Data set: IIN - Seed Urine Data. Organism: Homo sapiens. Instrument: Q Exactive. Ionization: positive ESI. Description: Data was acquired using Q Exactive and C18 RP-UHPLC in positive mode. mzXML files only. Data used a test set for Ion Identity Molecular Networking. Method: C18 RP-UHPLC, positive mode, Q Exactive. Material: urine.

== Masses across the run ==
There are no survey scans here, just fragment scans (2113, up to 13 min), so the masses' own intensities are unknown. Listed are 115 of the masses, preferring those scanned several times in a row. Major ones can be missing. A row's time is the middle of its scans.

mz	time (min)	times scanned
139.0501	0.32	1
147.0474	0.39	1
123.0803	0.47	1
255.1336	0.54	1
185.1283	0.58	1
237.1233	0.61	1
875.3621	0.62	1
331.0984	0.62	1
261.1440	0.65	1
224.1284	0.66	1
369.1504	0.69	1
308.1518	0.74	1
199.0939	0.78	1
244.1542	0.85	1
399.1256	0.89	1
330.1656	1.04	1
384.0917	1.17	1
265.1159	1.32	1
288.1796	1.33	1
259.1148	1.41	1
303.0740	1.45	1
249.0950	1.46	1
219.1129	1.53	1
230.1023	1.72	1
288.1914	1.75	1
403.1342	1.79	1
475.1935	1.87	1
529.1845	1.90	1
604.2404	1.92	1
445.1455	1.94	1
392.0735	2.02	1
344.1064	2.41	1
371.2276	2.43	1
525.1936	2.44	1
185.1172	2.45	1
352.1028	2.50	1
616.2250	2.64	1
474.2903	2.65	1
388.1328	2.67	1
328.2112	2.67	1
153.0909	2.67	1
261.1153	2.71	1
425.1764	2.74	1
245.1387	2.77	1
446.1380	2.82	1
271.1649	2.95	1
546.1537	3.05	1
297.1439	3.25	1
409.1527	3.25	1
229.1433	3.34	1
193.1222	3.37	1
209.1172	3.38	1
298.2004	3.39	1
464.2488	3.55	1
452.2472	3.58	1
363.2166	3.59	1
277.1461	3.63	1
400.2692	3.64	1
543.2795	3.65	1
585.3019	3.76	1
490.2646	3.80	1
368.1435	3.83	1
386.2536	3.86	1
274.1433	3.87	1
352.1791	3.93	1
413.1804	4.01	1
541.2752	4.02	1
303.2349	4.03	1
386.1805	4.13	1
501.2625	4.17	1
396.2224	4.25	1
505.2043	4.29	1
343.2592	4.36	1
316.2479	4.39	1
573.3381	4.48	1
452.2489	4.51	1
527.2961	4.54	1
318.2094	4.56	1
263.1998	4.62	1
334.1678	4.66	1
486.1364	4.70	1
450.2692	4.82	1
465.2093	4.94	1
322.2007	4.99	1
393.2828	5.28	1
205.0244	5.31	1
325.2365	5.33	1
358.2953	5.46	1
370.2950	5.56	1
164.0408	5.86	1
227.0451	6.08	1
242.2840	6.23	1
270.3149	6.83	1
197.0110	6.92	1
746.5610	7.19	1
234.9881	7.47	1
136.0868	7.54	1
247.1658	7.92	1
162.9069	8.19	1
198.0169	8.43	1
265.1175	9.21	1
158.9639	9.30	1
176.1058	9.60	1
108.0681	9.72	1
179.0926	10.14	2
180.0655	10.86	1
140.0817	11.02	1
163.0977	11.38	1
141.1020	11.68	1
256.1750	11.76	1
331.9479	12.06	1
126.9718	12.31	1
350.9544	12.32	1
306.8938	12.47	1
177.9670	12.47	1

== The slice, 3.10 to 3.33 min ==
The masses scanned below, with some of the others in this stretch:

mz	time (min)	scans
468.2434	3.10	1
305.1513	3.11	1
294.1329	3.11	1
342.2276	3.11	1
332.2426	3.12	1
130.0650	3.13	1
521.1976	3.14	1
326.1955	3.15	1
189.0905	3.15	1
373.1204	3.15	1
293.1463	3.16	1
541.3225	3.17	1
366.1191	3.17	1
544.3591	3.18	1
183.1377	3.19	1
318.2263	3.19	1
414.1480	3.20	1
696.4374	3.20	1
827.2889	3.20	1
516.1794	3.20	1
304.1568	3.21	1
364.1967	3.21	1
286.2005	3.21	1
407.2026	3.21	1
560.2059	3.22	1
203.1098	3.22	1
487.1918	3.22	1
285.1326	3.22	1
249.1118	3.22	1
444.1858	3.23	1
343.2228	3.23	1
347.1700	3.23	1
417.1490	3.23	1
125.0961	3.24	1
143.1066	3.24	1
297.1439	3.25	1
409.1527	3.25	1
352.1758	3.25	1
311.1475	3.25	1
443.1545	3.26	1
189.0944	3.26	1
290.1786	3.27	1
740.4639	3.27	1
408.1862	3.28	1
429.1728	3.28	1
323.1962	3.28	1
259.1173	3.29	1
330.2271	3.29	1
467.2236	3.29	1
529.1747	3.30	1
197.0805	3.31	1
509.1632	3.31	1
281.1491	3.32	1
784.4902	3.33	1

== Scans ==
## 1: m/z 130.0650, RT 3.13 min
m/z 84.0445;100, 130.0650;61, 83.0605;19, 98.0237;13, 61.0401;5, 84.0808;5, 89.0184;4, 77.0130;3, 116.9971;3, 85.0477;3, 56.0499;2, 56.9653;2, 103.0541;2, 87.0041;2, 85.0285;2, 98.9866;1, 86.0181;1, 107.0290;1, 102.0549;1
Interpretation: No annotation.

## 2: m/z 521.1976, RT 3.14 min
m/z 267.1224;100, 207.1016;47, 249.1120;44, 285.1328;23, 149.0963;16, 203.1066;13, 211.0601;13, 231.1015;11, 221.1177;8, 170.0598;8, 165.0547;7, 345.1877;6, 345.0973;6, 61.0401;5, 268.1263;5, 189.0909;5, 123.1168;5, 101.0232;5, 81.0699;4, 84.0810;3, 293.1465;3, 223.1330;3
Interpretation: Candidate ion formulas, none certain: C21H33N2O13+ 0.86. Assuming C21H33N2O13+: fragment formulas: 345.0973 C18H17O7+, 285.1328 C14H21O6+, 267.1224 C14H19O5+, 249.1120 C14H17O4+, 231.1015 C14H15O3+, 221.1177 C13H17O3+, 211.0601 C10H11O5+, 207.1016 C12H15O3+, 203.1066 C13H15O2+, 189.0909 C12H13O2+, 170.0598 C11H8NO+, 165.0547 C9H9O3+, 149.0963 C10H13O+, 123.1168 C9H15+, 101.0232 C4H5O3+.

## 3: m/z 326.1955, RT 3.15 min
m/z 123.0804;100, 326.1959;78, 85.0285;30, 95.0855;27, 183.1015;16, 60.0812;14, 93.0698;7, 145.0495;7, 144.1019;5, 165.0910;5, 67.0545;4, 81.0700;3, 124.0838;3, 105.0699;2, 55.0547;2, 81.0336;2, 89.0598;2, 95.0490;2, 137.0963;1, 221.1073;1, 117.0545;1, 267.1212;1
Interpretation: A weak lead: CAR 10:3;O, C17H27NO5, [M+H]+. Estimated probability 0.58.
Peaks: 60.0812 C3H10N+; 67.0545 C5H7+; 85.0285 C4H5O2+; 93.0698 C7H9+; 95.0855 C7H11+; 123.0804 C8H11O+; 144.1019 C7H14NO2+ loss of C10H14O3; 145.0495 C6H9O4+ loss of C11H19NO; 165.0910 C10H13O2+ loss of C7H15NO3; 183.1015 C10H15O3+ loss of C7H13NO2; 326.1959 C17H28NO5+ precursor

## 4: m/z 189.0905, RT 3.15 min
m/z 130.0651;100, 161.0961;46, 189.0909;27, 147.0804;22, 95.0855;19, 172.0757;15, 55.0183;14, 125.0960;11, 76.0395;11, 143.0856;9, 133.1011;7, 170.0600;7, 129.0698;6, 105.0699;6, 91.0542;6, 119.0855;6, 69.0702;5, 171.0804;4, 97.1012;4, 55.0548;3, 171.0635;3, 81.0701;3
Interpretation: Ion formula C12H13O2+; adduct and structure open. Possibly formed in the source.

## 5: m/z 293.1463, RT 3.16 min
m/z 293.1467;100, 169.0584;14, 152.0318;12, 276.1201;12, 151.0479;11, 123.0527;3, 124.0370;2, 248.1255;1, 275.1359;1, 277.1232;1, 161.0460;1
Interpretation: A weak lead: FA 8:1 amide of glutamine, C13H22N2O4, [M+Na]+. Estimated probability 0.57.
Peaks: 123.0527 C4H8N2NaO+ loss of C9H14O3; 124.0370 C4H7NNaO2+ loss of C9H15NO2; 151.0479 C5H8N2NaO2+ loss of C8H14O2; 152.0318 C5H7NNaO3+ loss of C8H15NO; 169.0584 C5H10N2NaO3+ loss of C8H12O; 248.1255 C12H19NNaO3+ loss of CH3NO; 275.1359 C13H20N2NaO3+ loss of H2O; 276.1201 C13H19NNaO4+ loss of NH3; 293.1467 C13H22N2NaO4+ precursor

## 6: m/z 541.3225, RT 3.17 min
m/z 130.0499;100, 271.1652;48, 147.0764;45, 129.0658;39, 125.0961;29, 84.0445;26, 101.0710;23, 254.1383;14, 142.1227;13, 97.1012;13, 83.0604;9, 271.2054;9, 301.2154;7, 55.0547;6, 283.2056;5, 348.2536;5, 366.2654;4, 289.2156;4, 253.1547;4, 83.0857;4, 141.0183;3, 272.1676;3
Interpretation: Appears at about the same time as scan 5, and together they fit one molecule, C13H22N2O4, as [M+Na]+ there and [2M+H]+ here. So this ion is probably C26H45N4O8+.
Peaks: 55.0547 C4H7+; 83.0604 C4H7N2+; 84.0445 C4H6NO+; 97.1012 C7H13+; 101.0710 C4H9N2O+; 125.0961 C8H13O+; 129.0658 C5H9N2O2+; 130.0499 C5H8NO3+; 142.1227 C8H16NO+; 147.0764 C5H11N2O3+; 254.1383 C13H20NO4+; 271.1652 C13H23N2O4+; 271.2054 C19H27O+; 283.2056 C20H27O+; 301.2154 C20H29O2+; 348.2536 C21H34NO3+ loss of C5H11N3O5

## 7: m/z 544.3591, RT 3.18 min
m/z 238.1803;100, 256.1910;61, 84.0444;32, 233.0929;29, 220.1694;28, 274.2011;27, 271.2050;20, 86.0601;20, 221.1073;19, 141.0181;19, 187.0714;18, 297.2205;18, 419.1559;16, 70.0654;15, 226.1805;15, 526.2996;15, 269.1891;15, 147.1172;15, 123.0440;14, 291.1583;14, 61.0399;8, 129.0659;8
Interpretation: Candidate ion formulas, none certain: C27H50N3O8+ 0.31. Fragments with one fitting formula: 147.1172 C11H15+, 129.0659 C5H9N2O2+, 123.0440 C7H7O2+, 86.0601 C4H8NO+, 84.0444 C4H6NO+, 70.0654 C4H8N+. Often a marker: 84.0444 (glutamate or glutamine fragment), 70.0654 (proline immonium); isomers are possible.

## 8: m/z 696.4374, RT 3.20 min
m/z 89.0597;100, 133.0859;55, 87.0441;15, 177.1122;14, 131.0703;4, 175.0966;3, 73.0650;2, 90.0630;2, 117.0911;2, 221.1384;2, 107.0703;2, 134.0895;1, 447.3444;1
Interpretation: Likely HO-PEG15-OH, OCCOCCOCCOCCOCCOCCOCCOCCOCCOCCOCCOCCOCCOCCOCCO (C30H62O16, [M+NH4]+). Estimated probability 0.89. Likely class: Organooxygen compounds.
Peaks: 87.0441 C4H7O2+; 89.0597 C4H9O2+ (piece *CCOCCO); 131.0703 C6H11O3+; 133.0859 C6H13O3+ (piece *CCOCCOCCO); 177.1122 C8H17O4+ (piece *CCOCCOCCOCCO)
Candidates for C30H62O16 [M+NH4]+, with the chance of each: 89% HO-PEG15-OH, OCCOCCOCCOCCOCCOCCOCCOCCOCCOCCOCCOCCOCCOCCOCCO; 11% not listed

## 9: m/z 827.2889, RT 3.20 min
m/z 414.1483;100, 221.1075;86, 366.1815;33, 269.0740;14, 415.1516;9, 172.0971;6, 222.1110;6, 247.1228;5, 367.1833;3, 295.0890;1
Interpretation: Ion C42H47N6O8S2+, likely [2M+H]+ of C21H23N3O4S; structure open. Another ion of the same compound would help confirm this. Estimated probability 0.83.
Peaks: 172.0971 C8H14NO3+

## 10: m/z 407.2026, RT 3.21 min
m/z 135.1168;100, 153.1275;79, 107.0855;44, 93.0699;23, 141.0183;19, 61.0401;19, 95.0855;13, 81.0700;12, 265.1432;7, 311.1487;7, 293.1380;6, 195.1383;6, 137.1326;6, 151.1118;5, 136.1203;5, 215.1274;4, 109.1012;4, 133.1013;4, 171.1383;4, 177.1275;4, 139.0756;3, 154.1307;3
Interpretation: Candidate ion formulas, none certain: C17H31N2O9+ 0.55. Assuming C17H31N2O9+: fragment formulas: 311.1487 C16H23O6+, 293.1380 C16H21O5+, 265.1432 C15H21O4+, 215.1274 C11H19O4+, 195.1383 C12H19O2+, 153.1275 C10H17O+, 151.1118 C10H15O+, 141.0183 C6H5O4+, 137.1326 C10H17+, 135.1168 C10H15+, 133.1013 C10H13+, 109.1012 C8H13+, 107.0855 C8H11+, 95.0855 C7H11+, 93.0699 C7H9+, 81.0700 C6H9+.

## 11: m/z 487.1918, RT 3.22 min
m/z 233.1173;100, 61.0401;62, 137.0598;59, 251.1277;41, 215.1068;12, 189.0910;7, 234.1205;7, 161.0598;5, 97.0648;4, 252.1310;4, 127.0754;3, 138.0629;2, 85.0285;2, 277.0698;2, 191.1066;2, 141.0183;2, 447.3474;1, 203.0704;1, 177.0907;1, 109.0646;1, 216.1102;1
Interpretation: Candidate ion formulas, none certain: C21H31N2O11+ 0.69. Assuming C21H31N2O11+: assigned product ions: 251.1277 C14H19O4+, 233.1173 C14H17O3+, 215.1068 C14H15O2+, 189.0910 C12H13O2+, 161.0598 C10H9O2+, 137.0598 C8H9O2+, 97.0648 C6H9O+.

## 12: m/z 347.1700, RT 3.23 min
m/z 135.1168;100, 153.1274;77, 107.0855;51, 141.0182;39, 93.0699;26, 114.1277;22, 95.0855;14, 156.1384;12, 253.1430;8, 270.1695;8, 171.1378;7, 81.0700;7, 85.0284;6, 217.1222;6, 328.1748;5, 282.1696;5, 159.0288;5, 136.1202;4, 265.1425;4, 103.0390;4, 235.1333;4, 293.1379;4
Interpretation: Ion C16H27O8+, likely [M+H]+ of C16H26O8; structure open. Estimated probability 0.84.
Peaks: 81.0700 C6H9+; 85.0284 C4H5O2+; 93.0699 C7H9+; 95.0855 C7H11+; 103.0390 C4H7O3+; 107.0855 C8H11+; 135.1168 C10H15+; 141.0182 C6H5O4+; 153.1274 C10H17O+ loss of C6H10O7; 159.0288 C6H7O5+ loss of C10H20O3; 171.1378 C10H19O2+ loss of C6H8O6; 217.1222 C14H17O2+; 253.1430 C14H21O4+ loss of C2H6O4; 265.1425 C15H21O4+

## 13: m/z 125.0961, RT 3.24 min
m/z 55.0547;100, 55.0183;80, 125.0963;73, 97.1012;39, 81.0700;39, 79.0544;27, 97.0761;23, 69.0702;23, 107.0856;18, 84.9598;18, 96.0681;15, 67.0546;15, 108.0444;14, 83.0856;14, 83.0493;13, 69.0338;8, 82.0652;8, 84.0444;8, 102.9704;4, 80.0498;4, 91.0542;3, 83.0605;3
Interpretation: Ion C8H13O+, likely [M+H]+ of C8H12O; structure open. Estimated probability 0.77.
Peaks: 55.0183 C3H3O+ loss of C5H10; 55.0547 C4H7+ loss of C4H6O; 67.0546 C5H7+ loss of C3H6O; 69.0338 C4H5O+ loss of C4H8; 69.0702 C5H9+ loss of C3H4O; 79.0544 C6H7+ loss of C2H6O; 81.0700 C6H9+ loss of C2H4O; 83.0493 C5H7O+ loss of C3H6; 83.0856 C6H11+ loss of C2H2O; 97.1012 C7H13+ loss of CO; 107.0856 C8H11+ loss of H2O; 125.0963 C8H13O+ precursor

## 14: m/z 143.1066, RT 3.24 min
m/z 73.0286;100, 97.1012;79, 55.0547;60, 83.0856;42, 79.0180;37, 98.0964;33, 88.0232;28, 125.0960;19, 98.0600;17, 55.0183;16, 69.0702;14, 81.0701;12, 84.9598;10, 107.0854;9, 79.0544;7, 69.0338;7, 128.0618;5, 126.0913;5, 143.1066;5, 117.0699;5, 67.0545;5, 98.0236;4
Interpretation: Ion C8H15O2+, likely [M+H]+ of C8H14O2; structure open. Estimated probability 0.89.
Peaks: 55.0183 C3H3O+ loss of C5H12O; 55.0547 C4H7+ loss of C4H8O2; 67.0545 C5H7+ loss of C3H8O2; 69.0338 C4H5O+ loss of C4H10O; 69.0702 C5H9+ loss of C3H6O2; 73.0286 C3H5O2+ loss of C5H10; 79.0544 C6H7+; 81.0701 C6H9+ loss of C2H6O2; 83.0856 C6H11+ loss of C2H4O2; 97.1012 C7H13+ loss of CH2O2; 107.0854 C8H11+ loss of 2 H2O; 125.0960 C8H13O+ loss of H2O; 143.1066 C8H15O2+ precursor
Candidates for C8H14O2 [M+H]+, with the chance of each: 21% CCCC1CCCC(=O)O1; 13% gamma-Octanolactone, CCCCC1CCC(=O)O1; 3% 6,6-dimethyloxepan-2-one, CC1(C)CCCC(=O)OC1; 63% not listed

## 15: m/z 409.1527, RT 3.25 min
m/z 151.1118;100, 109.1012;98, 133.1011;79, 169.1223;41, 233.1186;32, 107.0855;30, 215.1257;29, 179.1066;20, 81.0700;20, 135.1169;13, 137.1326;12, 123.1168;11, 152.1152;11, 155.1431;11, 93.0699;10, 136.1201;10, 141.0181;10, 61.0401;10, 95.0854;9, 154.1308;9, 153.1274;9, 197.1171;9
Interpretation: Fragments with one fitting formula: 169.1223 C10H17O2+, 155.1431 C10H19O+, 153.1274 C10H17O+, 151.1118 C10H15O+, 137.1326 C10H17+, 135.1169 C10H15+, 133.1011 C10H13+, 123.1168 C9H15+, 109.1012 C8H13+, 107.0855 C8H11+, 95.0854 C7H11+, 93.0699 C7H9+, 81.0700 C6H9+.

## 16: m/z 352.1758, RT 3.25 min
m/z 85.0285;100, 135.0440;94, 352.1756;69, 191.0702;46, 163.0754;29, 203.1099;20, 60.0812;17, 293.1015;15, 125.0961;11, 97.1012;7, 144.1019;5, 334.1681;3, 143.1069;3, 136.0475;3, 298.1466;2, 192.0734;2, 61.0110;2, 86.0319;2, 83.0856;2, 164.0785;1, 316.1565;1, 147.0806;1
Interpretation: Ion C18H26NO6+, likely [M+H]+ of C18H25NO6; structure open. Estimated probability 0.76.
Peaks: 60.0812 C3H10N+; 85.0285 C4H5O2+; 97.1012 C7H13+; 125.0961 C8H13O+; 135.0440 C8H7O2+; 144.1019 C7H14NO2+; 163.0754 C10H11O2+ loss of C8H15NO4; 191.0702 C11H11O3+ loss of C7H15NO3; 293.1015 C15H17O6+ loss of C3H9N; 352.1756 C18H26NO6+ precursor
Candidates for C18H25NO6 [M+H]+, with the chance of each: 9% COc1ccc(C(=O)CCC(=O)OC(CC(=O)[O-])C[N+](C)(C)C)cc1 (in silico); 4% COc1cccc(C(=O)CCC(=O)OC(CC(=O)[O-])C[N+](C)(C)C)c1 (in silico); 87% not listed

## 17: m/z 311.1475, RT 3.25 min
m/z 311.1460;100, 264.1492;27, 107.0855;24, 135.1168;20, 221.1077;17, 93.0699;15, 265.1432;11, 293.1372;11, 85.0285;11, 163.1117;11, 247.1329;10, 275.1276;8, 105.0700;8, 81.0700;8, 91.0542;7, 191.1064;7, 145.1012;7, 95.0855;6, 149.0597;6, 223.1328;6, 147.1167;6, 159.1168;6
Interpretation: Losses from the precursor: H2O to 293.1372, CH2O2 to 265.1432, CH2O2 + H2O to 247.1329, C6H8O6 to 135.1168. Fragments with one fitting formula: 163.1117 C11H15O+, 159.1168 C12H15+, 147.1167 C11H15+, 145.1012 C11H13+, 135.1168 C10H15+, 107.0855 C8H11+, 105.0700 C8H9+, 95.0855 C7H11+, 93.0699 C7H9+, 91.0542 C7H7+, 85.0285 C4H5O2+, 81.0700 C6H9+. Often a marker: 91.0542 (benzyl or tropylium); isomers are possible.

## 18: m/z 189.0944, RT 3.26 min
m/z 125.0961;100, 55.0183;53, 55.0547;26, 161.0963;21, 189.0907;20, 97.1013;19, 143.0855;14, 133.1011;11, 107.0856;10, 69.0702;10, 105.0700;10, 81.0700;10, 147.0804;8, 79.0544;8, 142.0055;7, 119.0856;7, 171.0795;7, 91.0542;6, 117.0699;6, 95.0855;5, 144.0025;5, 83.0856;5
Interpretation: Tentative composition C9H17O2S+. Estimated probability 0.78.
Peaks: 55.0183 C3H3O+ loss of C6H14OS; 55.0547 C4H7+ loss of C5H10O2S; 69.0702 C5H9+ loss of C4H8O2S; 79.0544 C6H7+; 81.0700 C6H9+ loss of C3H8O2S; 83.0856 C6H11+ loss of C3H6O2S; 91.0542 C7H7+; 95.0855 C7H11+ loss of C2H6O2S; 97.1013 C7H13+ loss of C2H4O2S; 105.0700 C8H9+; 107.0856 C8H11+; 117.0699 C9H9+; 119.0856 C9H11+; 125.0961 C8H13O+ loss of CH4OS

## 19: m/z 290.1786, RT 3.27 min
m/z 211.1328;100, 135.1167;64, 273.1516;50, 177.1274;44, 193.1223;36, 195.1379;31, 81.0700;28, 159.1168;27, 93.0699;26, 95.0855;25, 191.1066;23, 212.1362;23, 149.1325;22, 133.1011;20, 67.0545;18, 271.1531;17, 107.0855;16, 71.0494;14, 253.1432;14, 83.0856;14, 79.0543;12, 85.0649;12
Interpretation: Ion formula C14H28NO3S+; adduct and structure open. This scan alone may not settle the call. Estimated probability 0.93.
Peaks: 67.0545 C5H7+; 71.0494 C4H7O+; 79.0543 C6H7+; 81.0700 C6H9+; 83.0856 C6H11+; 85.0649 C5H9O+; 93.0699 C7H9+; 95.0855 C7H11+ loss of C7H17NO3S; 107.0855 C8H11+; 133.1011 C10H13+; 135.1167 C10H15+; 149.1325 C11H17+; 159.1168 C12H15+; 177.1274 C12H17O+; 193.1223 C12H17O2+; 195.1379 C12H19O2+; 211.1328 C12H19O3+; 273.1516 C14H25O3S+ loss of NH3

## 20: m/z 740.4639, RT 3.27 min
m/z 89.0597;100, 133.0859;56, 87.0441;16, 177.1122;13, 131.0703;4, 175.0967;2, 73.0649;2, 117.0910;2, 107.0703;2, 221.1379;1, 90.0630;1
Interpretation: Likely HO-PEG16-OH, OCCOCCOCCOCCOCCOCCOCCOCCOCCOCCOCCOCCOCCOCCOCCOCCO (C32H66O17, [M+NH4]+). Estimated probability 0.84. Likely class: Organooxygen compounds.
Peaks: 87.0441 C4H7O2+; 89.0597 C4H9O2+ (piece *CCOCCO); 131.0703 C6H11O3+; 133.0859 C6H13O3+ (piece *CCOCCOCCO); 177.1122 C8H17O4+ (piece *CCOCCOCCOCCO)
Candidates for C32H66O17 [M+NH4]+, with the chance of each: 84% HO-PEG16-OH, OCCOCCOCCOCCOCCOCCOCCOCCOCCOCCOCCOCCOCCOCCOCCOCCO; 16% not listed

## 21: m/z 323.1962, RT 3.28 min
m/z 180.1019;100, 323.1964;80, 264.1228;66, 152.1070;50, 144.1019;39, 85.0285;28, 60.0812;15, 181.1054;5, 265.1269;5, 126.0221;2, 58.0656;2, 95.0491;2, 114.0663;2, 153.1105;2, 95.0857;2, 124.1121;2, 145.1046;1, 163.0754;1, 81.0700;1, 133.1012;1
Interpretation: Ion C17H27N2O4+, likely [M+H]+ of C17H26N2O4; structure open. Estimated probability 0.80.
Peaks: 60.0812 C3H10N+; 85.0285 C4H5O2+; 144.1019 C7H14NO2+ loss of C10H13NO2; 152.1070 C9H14NO+ loss of C8H13NO3; 180.1019 C10H14NO2+ loss of C7H13NO2; 264.1228 C14H18NO4+ loss of C3H9N; 323.1964 C17H27N2O4+ precursor
Candidates for C17H26N2O4 [M+H]+, with the chance of each: 17% CCCCc1ccc(C(=O)OC(CC(=O)[O-])C[N+](C)(C)C)nc1 (in silico); 83% not listed

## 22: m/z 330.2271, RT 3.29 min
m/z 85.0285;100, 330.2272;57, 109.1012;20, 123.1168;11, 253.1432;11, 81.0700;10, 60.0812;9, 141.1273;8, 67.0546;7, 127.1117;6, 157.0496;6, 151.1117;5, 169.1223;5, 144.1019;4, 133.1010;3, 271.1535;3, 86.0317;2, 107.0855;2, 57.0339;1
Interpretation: Fragments are those of a acylcarnitine. Mass fits CAR 10:1;O, C17H31NO5, as [M+H]+. Only the carbons, unsaturation and extra oxygens of the chain are known.
Peaks: 60.0812 C3H10N+; 67.0546 C5H7+; 81.0700 C6H9+; 85.0285 C4H5O2+; 109.1012 C8H13+; 123.1168 C9H15+; 127.1117 C8H15O+; 141.1273 C9H17O+ loss of C8H15NO4; 151.1117 C10H15O+ loss of C7H17NO4; 157.0496 C7H9O4+ loss of C10H23NO; 169.1223 C10H17O2+ loss of C7H15NO3; 253.1432 C14H21O4+; 330.2272 C17H32NO5+ precursor

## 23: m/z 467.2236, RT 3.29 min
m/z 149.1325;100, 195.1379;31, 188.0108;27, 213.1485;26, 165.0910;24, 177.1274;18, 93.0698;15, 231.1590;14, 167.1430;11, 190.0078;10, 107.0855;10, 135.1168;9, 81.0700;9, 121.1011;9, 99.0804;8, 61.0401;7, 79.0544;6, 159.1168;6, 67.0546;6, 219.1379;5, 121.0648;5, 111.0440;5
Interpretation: Tentative composition C19H35N2O11+. Estimated probability 0.77.
Peaks: 67.0546 C5H7+; 79.0544 C6H7+; 81.0700 C6H9+; 93.0698 C7H9+; 99.0804 C6H11O+; 107.0855 C8H11+; 111.0440 C6H7O2+; 121.0648 C8H9O+; 121.1011 C9H13+; 135.1168 C10H15+; 149.1325 C11H17+; 159.1168 C12H15+; 165.0910 C10H13O2+; 167.1430 C11H19O+; 177.1274 C12H17O+; 195.1379 C12H19O2+; 213.1485 C12H21O3+; 219.1379 C14H19O2+; 231.1590 C12H23O4+

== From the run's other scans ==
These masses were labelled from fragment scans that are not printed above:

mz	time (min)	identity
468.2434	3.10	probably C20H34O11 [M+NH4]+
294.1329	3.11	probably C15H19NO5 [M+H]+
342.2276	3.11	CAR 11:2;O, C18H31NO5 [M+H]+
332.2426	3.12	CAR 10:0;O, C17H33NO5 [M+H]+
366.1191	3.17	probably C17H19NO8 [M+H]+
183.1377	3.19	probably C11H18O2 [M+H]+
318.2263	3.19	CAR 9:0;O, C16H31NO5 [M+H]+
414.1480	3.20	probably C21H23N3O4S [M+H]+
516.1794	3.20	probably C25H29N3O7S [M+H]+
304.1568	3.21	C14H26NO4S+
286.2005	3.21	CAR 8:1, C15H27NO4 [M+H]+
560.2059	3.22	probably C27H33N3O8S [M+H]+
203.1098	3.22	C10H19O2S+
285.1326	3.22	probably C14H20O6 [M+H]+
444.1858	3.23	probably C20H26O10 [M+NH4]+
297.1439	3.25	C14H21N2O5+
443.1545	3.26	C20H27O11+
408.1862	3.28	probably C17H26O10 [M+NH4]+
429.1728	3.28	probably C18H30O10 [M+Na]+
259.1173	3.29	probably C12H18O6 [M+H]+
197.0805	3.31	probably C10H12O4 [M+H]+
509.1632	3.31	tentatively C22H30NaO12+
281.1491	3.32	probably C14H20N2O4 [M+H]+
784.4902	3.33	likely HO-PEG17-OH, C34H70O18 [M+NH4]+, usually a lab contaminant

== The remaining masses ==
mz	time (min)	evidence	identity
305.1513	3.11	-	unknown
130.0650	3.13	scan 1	unknown
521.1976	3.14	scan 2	unknown
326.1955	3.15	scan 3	tentatively CAR 10:3;O, C17H27NO5 [M+H]+
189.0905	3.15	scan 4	probably C12H13O2+
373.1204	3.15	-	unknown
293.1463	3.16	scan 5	tentatively FA 8:1 amide of glutamine, C13H22N2O4 [M+Na]+
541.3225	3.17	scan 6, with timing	probably [2M+H]+ of the molecule that gives 293.1463 (tentatively FA 8:1 amide of glutamine)
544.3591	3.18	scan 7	unknown
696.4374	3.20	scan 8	likely HO-PEG15-OH, C30H62O16 [M+NH4]+, usually a lab contaminant
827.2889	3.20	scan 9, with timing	probably [2M+H]+ of the molecule that gives 414.1480 (C21H23N3O4S)
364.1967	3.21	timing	probably [M+NH4]+ of the molecule that gives 347.1700 (C16H26O8)
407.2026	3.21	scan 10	unknown
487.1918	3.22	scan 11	unknown
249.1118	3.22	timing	probably [M+H-2H2O]+ of the molecule that gives 285.1326 (C14H20O6)
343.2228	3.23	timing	probably [M+NH4]+ of the molecule that gives 326.1955 (tentatively CAR 10:3;O)
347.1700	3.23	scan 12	probably C16H26O8 [M+H]+
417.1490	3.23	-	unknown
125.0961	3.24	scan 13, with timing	probably [M+H-H2O]+ of the molecule that gives 143.1066 (C8H14O2)
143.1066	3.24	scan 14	probably C8H14O2 [M+H]+
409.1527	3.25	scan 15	unknown
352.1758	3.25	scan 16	probably C18H25NO6 [M+H]+
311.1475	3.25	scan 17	unknown
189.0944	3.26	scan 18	tentatively C9H17O2S+
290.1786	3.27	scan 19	probably C14H28NO3S+
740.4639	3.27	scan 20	likely HO-PEG16-OH, C32H66O17 [M+NH4]+, usually a lab contaminant
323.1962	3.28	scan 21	probably C17H26N2O4 [M+H]+
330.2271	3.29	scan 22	CAR 10:1;O, C17H31NO5 [M+H]+
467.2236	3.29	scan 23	tentatively C19H35N2O11+
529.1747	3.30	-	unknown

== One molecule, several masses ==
- At 3.15 min, 2 masses probably come from one molecule, tentatively CAR 10:3;O (C17H27NO5): 326.1955 [M+H]+ and 343.2228 [M+NH4]+.
- At 3.16 min, 2 masses probably come from one molecule, tentatively FA 8:1 amide of glutamine (C13H22N2O4): 293.1463 [M+Na]+ and 541.3225 [2M+H]+.
- At 3.20 min, 2 masses probably come from one molecule, C21H23N3O4S: 414.1480 [M+H]+ and 827.2889 [2M+H]+.
- At 3.22 min, 2 masses probably come from one molecule, C14H20O6: 285.1326 [M+H]+ and 249.1118 [M+H-2H2O]+.
- At 3.23 min, 2 masses probably come from one molecule, C16H26O8: 347.1700 [M+H]+ and 364.1967 [M+NH4]+.
- At 3.24 min, 2 masses probably come from one molecule, C8H14O2: 143.1066 [M+H]+ and 125.0961 [M+H-H2O]+.